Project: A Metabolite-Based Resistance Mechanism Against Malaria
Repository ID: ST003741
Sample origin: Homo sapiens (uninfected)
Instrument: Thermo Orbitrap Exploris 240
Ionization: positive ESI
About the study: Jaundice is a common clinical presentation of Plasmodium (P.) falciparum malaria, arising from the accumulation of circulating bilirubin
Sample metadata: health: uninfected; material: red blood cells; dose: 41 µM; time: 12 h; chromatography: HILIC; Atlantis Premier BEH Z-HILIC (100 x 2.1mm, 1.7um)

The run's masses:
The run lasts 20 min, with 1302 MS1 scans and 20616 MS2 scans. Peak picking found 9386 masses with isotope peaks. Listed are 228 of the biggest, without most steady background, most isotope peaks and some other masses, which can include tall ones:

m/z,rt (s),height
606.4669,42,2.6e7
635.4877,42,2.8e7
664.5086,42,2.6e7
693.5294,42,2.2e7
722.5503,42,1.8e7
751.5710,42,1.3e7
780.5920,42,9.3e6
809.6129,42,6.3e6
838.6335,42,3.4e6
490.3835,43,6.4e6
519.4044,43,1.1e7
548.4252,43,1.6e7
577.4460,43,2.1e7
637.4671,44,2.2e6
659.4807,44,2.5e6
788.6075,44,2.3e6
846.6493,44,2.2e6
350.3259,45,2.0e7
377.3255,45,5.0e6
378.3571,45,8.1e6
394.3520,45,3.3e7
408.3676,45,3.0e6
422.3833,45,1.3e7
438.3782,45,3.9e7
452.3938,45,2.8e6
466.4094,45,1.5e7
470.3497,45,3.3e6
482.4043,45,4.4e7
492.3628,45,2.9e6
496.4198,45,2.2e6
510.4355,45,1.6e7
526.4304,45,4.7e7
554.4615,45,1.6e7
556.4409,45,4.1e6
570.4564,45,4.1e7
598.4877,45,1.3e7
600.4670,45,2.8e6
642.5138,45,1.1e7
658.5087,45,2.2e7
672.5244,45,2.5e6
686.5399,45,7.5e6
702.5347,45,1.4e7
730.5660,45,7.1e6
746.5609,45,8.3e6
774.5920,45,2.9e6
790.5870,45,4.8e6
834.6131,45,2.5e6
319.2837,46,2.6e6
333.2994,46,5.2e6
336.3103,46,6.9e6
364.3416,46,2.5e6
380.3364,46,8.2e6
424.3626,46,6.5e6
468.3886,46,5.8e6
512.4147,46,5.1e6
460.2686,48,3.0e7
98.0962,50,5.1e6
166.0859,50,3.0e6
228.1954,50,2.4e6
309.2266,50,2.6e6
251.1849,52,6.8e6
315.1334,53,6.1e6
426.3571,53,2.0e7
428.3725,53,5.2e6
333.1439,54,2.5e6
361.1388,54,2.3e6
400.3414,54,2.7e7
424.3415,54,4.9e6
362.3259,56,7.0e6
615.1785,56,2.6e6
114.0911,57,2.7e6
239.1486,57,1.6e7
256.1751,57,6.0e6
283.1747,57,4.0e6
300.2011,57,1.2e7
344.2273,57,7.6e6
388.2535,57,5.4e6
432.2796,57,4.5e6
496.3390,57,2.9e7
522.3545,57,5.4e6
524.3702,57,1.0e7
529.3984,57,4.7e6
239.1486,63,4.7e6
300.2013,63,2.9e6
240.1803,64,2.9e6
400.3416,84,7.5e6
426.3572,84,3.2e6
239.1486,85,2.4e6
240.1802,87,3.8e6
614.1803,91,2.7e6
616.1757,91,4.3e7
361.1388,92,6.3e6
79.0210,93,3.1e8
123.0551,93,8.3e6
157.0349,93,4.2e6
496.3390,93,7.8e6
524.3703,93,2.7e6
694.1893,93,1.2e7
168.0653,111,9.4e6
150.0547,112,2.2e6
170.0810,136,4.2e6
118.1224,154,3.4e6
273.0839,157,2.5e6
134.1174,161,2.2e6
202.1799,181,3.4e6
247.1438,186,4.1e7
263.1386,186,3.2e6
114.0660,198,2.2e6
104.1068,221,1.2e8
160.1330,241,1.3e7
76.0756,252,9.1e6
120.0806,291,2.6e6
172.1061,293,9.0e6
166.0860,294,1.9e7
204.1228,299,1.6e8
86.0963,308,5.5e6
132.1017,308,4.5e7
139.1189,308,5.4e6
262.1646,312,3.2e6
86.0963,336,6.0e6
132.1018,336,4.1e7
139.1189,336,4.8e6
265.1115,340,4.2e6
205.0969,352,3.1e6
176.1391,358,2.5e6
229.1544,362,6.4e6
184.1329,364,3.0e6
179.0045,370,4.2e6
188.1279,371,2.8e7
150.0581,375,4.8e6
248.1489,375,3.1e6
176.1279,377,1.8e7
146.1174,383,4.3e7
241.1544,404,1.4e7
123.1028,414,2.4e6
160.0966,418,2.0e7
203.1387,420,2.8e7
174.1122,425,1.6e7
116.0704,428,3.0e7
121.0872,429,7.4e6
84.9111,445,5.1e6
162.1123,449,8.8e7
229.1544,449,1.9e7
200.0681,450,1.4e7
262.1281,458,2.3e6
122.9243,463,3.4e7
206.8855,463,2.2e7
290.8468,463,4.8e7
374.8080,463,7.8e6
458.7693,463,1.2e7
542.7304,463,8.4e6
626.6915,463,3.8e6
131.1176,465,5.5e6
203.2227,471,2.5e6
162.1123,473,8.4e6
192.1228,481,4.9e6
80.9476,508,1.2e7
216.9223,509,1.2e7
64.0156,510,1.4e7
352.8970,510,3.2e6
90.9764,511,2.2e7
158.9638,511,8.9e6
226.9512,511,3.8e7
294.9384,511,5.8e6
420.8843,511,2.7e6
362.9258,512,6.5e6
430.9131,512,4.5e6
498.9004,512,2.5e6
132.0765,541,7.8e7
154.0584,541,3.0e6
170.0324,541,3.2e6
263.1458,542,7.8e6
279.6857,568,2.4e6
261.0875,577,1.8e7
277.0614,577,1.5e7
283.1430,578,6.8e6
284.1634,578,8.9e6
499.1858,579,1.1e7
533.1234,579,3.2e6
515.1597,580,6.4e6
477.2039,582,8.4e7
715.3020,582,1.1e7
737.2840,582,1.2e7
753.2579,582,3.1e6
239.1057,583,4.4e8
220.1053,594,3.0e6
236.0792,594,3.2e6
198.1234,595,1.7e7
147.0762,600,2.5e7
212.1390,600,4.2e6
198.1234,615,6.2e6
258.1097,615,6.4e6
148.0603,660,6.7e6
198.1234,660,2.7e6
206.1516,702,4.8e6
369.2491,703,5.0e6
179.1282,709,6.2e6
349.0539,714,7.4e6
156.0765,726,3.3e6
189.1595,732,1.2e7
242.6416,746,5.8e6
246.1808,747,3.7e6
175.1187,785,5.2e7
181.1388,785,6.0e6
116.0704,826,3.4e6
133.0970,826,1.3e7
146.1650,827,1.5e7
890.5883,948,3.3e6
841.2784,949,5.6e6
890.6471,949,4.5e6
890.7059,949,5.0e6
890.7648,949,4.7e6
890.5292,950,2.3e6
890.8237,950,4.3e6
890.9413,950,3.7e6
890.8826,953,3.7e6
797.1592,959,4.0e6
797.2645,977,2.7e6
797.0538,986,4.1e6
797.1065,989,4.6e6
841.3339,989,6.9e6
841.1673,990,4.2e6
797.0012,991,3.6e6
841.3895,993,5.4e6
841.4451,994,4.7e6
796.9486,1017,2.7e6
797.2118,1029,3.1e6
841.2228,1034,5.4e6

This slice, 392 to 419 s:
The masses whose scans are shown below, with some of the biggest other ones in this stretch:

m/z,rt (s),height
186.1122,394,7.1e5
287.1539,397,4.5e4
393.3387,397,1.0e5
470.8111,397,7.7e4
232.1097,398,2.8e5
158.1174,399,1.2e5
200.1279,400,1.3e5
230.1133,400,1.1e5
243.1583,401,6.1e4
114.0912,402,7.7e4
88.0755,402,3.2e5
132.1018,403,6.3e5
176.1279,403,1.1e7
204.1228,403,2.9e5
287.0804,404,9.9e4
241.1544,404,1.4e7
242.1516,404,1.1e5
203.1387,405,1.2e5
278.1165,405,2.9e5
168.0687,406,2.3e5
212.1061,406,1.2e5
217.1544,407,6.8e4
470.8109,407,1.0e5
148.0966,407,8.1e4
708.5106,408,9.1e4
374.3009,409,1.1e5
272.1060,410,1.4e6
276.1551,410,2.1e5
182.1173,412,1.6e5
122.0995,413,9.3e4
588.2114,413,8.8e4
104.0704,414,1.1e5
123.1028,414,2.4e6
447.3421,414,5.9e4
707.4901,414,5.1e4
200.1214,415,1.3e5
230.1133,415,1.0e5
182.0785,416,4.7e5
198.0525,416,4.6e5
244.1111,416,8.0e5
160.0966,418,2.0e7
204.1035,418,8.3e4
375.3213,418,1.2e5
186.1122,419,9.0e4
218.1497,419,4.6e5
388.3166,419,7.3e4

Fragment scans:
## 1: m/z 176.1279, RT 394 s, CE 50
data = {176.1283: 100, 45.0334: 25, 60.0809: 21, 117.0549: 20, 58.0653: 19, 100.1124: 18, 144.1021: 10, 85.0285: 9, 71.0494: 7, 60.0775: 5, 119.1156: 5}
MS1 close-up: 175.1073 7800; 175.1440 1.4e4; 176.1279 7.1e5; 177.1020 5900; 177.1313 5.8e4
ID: Ion formula C8H18NO3+; adduct and structure open.
Annotated peaks: m/z 176.1283 precursor; m/z 144.1021 C7H14NO2+ (CH4O lost); m/z 117.0549 C5H9O3+ (C3H9N lost); m/z 100.1124 C6H14N+ (C2H4O3 lost); m/z 85.0285 C4H5O2+; m/z 71.0494 C4H7O+; m/z 60.0809 C3H10N+; m/z 58.0653 C3H8N+; m/z 45.0334 C2H5O+

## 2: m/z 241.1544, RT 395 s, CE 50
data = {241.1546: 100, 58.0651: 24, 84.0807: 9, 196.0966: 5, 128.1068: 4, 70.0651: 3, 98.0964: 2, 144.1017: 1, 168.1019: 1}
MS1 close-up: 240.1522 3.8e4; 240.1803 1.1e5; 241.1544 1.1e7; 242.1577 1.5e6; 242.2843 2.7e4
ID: Ion formula C12H21N2O3+; adduct and structure open. Class: Carboxylic acids and derivatives.
Annotated peaks: m/z 241.1546 precursor; m/z 196.0966 C10H14NO3+ (C2H7N lost); m/z 144.1017 C7H14NO2+ (C5H7NO lost); m/z 128.1068 C7H14NO+; m/z 98.0964 C6H12N+; m/z 84.0807 C5H10N+; m/z 70.0651 C4H8N+; m/z 58.0651 C3H8N+

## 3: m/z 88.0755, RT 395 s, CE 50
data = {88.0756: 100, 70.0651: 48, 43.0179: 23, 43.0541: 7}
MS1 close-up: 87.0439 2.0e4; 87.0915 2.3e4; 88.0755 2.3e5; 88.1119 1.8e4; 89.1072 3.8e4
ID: Ion C4H10NO+, likely [M+H]+ of C4H9NO; structure open.
Annotated peaks: m/z 88.0756 precursor; m/z 70.0651 C4H8N+ (H2O lost); m/z 43.0541 C3H7+ (CH3NO lost); m/z 43.0179 C2H3O+ (C2H7N lost)
Structure candidates for C4H9NO [M+H]+, most likely first: 3-aminobutan-2-one, CC(=O)C(C)N 0.19; none of these 0.81

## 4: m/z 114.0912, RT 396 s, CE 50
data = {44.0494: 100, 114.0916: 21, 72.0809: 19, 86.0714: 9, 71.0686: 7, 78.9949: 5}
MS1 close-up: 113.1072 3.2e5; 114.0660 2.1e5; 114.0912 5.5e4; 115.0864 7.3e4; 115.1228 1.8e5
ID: Ion formula C6H12NO+; adduct and structure open.
Annotated peaks: m/z 114.0916 precursor; m/z 72.0809 C4H10N+ (C2H2O lost); m/z 44.0494 C2H6N+ (C4H6O lost)

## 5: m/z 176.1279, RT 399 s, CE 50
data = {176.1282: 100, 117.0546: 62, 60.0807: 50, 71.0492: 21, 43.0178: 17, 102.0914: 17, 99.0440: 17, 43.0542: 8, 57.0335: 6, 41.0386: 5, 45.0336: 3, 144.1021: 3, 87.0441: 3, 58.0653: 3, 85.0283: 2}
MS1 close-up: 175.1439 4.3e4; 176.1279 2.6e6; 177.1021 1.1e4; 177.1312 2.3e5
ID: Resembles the [M+H]+ spectrum of Carnitine (C[N+](C)(C)CC(O)CC(=O)[O-], m/z 162.1125); the precursor differs by +CH2. So [M+H]+ of C8H17NO3. Suggests one more CH2 (methylated form or homolog).
Annotated peaks: m/z 176.1282 precursor; m/z 117.0546 C5H9O3+ (C3H9N lost); m/z 102.0914 C5H12NO+ (C3H6O2 lost); m/z 99.0440 C5H7O2+; m/z 85.0283 C4H5O2+; m/z 71.0492 C4H7O+; m/z 60.0807 C3H10N+; m/z 58.0653 C3H8N+; m/z 57.0335 C3H5O+; m/z 43.0542 C3H7+; m/z 43.0178 C2H3O+; m/z 41.0386 C3H5+

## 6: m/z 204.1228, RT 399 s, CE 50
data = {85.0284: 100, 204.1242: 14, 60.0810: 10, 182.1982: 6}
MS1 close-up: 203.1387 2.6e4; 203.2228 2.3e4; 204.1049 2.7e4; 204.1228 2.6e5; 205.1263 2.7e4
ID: Ion formula C9H18NO4+; adduct and structure open.
Annotated peaks: m/z 204.1242 precursor; m/z 85.0284 C4H5O2+; m/z 60.0810 C3H10N+

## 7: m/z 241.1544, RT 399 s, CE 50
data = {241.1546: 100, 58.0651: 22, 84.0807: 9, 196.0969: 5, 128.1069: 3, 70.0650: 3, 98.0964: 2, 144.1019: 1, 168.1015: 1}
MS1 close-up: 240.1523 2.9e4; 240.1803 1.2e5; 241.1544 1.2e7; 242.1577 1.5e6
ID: Ion formula C12H21N2O3+; adduct and structure open. Class: Carboxylic acids and derivatives.
Annotated peaks: m/z 241.1546 precursor; m/z 196.0969 C10H14NO3+ (C2H7N lost); m/z 168.1015 C9H14NO2+ (C3H7NO lost); m/z 144.1019 C7H14NO2+ (C5H7NO lost); m/z 128.1069 C7H14NO+; m/z 98.0964 C6H12N+; m/z 84.0807 C5H10N+; m/z 70.0650 C4H8N+; m/z 58.0651 C3H8N+

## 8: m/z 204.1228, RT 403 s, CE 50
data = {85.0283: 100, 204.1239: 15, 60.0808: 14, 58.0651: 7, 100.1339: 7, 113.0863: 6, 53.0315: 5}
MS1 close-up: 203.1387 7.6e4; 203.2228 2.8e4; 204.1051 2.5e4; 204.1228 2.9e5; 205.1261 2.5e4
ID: Ion formula C9H18NO4+; adduct and structure open.
Annotated peaks: m/z 204.1239 precursor; m/z 85.0283 C4H5O2+; m/z 60.0808 C3H10N+; m/z 58.0651 C3H8N+

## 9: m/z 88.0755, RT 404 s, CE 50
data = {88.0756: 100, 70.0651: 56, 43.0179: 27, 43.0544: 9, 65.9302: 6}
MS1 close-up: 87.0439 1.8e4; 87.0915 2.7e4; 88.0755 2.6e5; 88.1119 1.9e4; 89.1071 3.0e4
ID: Ion C4H10NO+, likely [M+H]+ of C4H9NO; structure open.
Annotated peaks: m/z 88.0756 precursor; m/z 70.0651 C4H8N+ (H2O lost); m/z 43.0544 C3H7+ (CH3NO lost); m/z 43.0179 C2H3O+ (C2H7N lost)

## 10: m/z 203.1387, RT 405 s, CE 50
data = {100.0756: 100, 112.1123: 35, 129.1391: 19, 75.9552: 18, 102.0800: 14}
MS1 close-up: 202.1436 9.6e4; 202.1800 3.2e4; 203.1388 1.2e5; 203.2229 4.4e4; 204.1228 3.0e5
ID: Ion formula C9H19N2O3+; adduct and structure open.
Annotated peaks: m/z 129.1391 C7H17N2+ (C2H2O3 lost); m/z 112.1123 C7H14N+ (C2H5NO3 lost); m/z 100.0756 C5H10NO+

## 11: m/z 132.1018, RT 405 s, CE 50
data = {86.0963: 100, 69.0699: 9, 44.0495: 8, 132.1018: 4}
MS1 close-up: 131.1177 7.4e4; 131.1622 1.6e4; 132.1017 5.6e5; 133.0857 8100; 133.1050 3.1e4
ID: Ion formula C6H14NO2+; adduct and structure open. Class: Carboxylic acids and derivatives. May be an in-source fragment.
Annotated peaks: m/z 132.1018 precursor; m/z 86.0963 C5H12N+ (CH2O2 lost); m/z 69.0699 C5H9+ (CH5NO2 lost); m/z 44.0495 C2H6N+ (C4H8O2 lost)

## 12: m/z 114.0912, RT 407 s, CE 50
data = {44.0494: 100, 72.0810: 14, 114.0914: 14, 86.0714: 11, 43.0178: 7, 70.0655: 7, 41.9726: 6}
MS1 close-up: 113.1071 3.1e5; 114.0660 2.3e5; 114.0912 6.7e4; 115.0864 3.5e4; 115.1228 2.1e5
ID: Ion formula C6H12NO+; adduct and structure open.
Annotated peaks: m/z 114.0914 precursor; m/z 72.0810 C4H10N+ (C2H2O lost); m/z 70.0655 C4H8N+ (C2H4O lost); m/z 44.0494 C2H6N+ (C4H6O lost); m/z 43.0178 C2H3O+ (C4H9N lost)

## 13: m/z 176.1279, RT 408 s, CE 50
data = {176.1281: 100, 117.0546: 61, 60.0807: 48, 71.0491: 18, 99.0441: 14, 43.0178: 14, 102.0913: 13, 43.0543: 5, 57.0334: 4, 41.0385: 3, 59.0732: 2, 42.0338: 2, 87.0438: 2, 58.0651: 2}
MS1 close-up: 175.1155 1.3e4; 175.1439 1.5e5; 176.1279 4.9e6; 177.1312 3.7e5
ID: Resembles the [M+H]+ spectrum of Carnitine (C[N+](C)(C)CC(O)CC(=O)[O-], m/z 162.1125); the precursor differs by +CH2. That gives C8H17NO3 ([M+H]+). Probably one more CH2 (methylated form or homolog); the site is not known.
Annotated peaks: m/z 176.1281 precursor; m/z 117.0546 C5H9O3+ (C3H9N lost); m/z 102.0913 C5H12NO+ (C3H6O2 lost); m/z 99.0441 C5H7O2+; m/z 71.0491 C4H7O+; m/z 60.0807 C3H10N+; m/z 58.0651 C3H8N+; m/z 57.0334 C3H5O+; m/z 43.0543 C3H7+; m/z 43.0178 C2H3O+; m/z 41.0385 C3H5+

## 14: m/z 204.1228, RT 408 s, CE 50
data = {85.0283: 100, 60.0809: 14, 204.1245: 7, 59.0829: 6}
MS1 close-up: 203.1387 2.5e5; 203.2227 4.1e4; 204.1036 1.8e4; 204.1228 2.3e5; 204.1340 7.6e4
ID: Ion formula C9H18NO4+; adduct and structure open.
Annotated peaks: m/z 204.1245 precursor; m/z 85.0283 C4H5O2+; m/z 60.0809 C3H10N+

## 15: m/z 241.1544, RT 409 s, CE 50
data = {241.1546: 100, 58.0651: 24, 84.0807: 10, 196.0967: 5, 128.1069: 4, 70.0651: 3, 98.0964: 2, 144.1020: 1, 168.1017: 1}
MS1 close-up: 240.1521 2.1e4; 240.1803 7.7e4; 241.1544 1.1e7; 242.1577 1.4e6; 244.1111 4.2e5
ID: Ion formula C12H21N2O3+; adduct and structure open. Class: Carboxylic acids and derivatives.
Annotated peaks: m/z 241.1546 precursor; m/z 196.0967 C10H14NO3+ (C2H7N lost); m/z 168.1017 C9H14NO2+ (C3H7NO lost); m/z 144.1020 C7H14NO2+ (C5H7NO lost); m/z 128.1069 C7H14NO+; m/z 98.0964 C6H12N+; m/z 84.0807 C5H10N+; m/z 70.0651 C4H8N+; m/z 58.0651 C3H8N+

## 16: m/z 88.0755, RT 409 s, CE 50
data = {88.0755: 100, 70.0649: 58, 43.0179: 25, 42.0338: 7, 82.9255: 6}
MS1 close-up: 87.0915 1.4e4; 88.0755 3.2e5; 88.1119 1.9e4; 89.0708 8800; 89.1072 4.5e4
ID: Ion formula C4H10NO+; adduct and structure open. May be an in-source fragment.
Annotated peaks: m/z 88.0755 precursor; m/z 70.0649 C4H8N+ (H2O lost); m/z 43.0179 C2H3O+ (C2H7N lost); m/z 42.0338 C2H4N+ (C2H6O lost)

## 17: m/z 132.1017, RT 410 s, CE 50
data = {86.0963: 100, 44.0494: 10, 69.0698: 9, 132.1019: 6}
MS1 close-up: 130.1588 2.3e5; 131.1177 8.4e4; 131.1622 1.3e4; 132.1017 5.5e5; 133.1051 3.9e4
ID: Ion formula C6H14NO2+; adduct and structure open. Class: Carboxylic acids and derivatives. May be an in-source fragment.
Annotated peaks: m/z 132.1019 precursor; m/z 86.0963 C5H12N+ (CH2O2 lost); m/z 69.0698 C5H9+ (CH5NO2 lost); m/z 44.0494 C2H6N+ (C4H8O2 lost)

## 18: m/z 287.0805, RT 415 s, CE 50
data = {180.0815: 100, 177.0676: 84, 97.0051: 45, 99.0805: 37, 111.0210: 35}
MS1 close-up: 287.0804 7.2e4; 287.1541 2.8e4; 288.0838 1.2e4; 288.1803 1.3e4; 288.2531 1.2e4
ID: Ion formula probably C9H21O6P2+.
Annotated peaks: m/z 177.0676 C7H14O3P+; m/z 111.0210 C2H8O3P+; m/z 99.0805 C6H11O+; m/z 97.0051 CH6O3P+
Structure candidates for C9H20O6P2 [M+H]+, most likely first: CCC1(COP(C)(=O)OC)COP(C)(=O)OC1 0.37; none of these 0.63

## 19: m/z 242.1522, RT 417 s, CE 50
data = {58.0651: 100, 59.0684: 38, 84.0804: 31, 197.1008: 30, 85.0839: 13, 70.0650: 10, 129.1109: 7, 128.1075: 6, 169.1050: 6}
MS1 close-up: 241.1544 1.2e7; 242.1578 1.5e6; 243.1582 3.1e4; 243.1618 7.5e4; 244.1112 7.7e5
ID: Fragments with one fitting formula: 84.0804 C5H10N+, 70.0650 C4H8N+, 58.0651 C3H8N+. Commonly read as 84.0804 (lysine or pipecolate immonium), though other structures fit. No confident formula. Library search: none. The spectrum may be mixed.

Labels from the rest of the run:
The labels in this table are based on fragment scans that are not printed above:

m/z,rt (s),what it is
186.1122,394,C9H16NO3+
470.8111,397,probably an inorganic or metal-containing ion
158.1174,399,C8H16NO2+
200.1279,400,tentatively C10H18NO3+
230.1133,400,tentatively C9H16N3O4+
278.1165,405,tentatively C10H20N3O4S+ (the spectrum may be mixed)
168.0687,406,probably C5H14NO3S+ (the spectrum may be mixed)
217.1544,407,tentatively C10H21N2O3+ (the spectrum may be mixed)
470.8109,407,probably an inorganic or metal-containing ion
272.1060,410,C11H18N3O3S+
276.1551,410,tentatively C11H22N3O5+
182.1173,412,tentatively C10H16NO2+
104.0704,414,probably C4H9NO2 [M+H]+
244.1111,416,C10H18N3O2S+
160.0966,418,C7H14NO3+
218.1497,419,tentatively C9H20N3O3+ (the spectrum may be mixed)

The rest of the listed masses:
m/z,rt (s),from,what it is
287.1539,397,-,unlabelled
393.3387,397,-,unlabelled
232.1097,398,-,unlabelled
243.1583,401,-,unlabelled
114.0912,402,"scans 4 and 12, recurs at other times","C6H12NO+ (perhaps background, or a peak's tail)"
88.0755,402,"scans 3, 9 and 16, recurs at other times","probably C4H9NO [M+H]+ (perhaps background, or a peak's tail)"
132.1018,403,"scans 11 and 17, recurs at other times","C6H14NO2+ (perhaps background, or a peak's tail)"
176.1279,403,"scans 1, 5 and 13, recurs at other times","probably C8H17NO3 [M+H]+ (perhaps background, or a peak's tail)"
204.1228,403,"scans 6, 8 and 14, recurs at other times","C9H18NO4+ (perhaps background, or a peak's tail)"
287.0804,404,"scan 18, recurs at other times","tentatively C9H21O6P2+ (perhaps background, or a peak's tail)"
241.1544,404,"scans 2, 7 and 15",C12H21N2O3+
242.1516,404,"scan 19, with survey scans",probably an isotope peak of 241.1544
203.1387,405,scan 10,C9H19N2O3+
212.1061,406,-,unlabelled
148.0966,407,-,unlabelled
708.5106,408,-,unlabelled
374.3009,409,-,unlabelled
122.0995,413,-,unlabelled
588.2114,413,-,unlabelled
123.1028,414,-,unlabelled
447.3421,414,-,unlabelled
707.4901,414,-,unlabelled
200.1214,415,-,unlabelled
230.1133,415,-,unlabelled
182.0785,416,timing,probably [M+Na]+ of the molecule that gives 160.0966 (C7H13NO3)
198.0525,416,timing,probably [M+K]+ of the molecule that gives 160.0966 (C7H13NO3)
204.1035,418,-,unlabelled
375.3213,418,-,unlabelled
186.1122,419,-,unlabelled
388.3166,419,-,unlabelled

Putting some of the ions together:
- At 418 s, 3 masses probably come from one molecule, C7H13NO3: 160.0966 [M+H]+, 182.0785 [M+Na]+ and 198.0525 [M+K]+.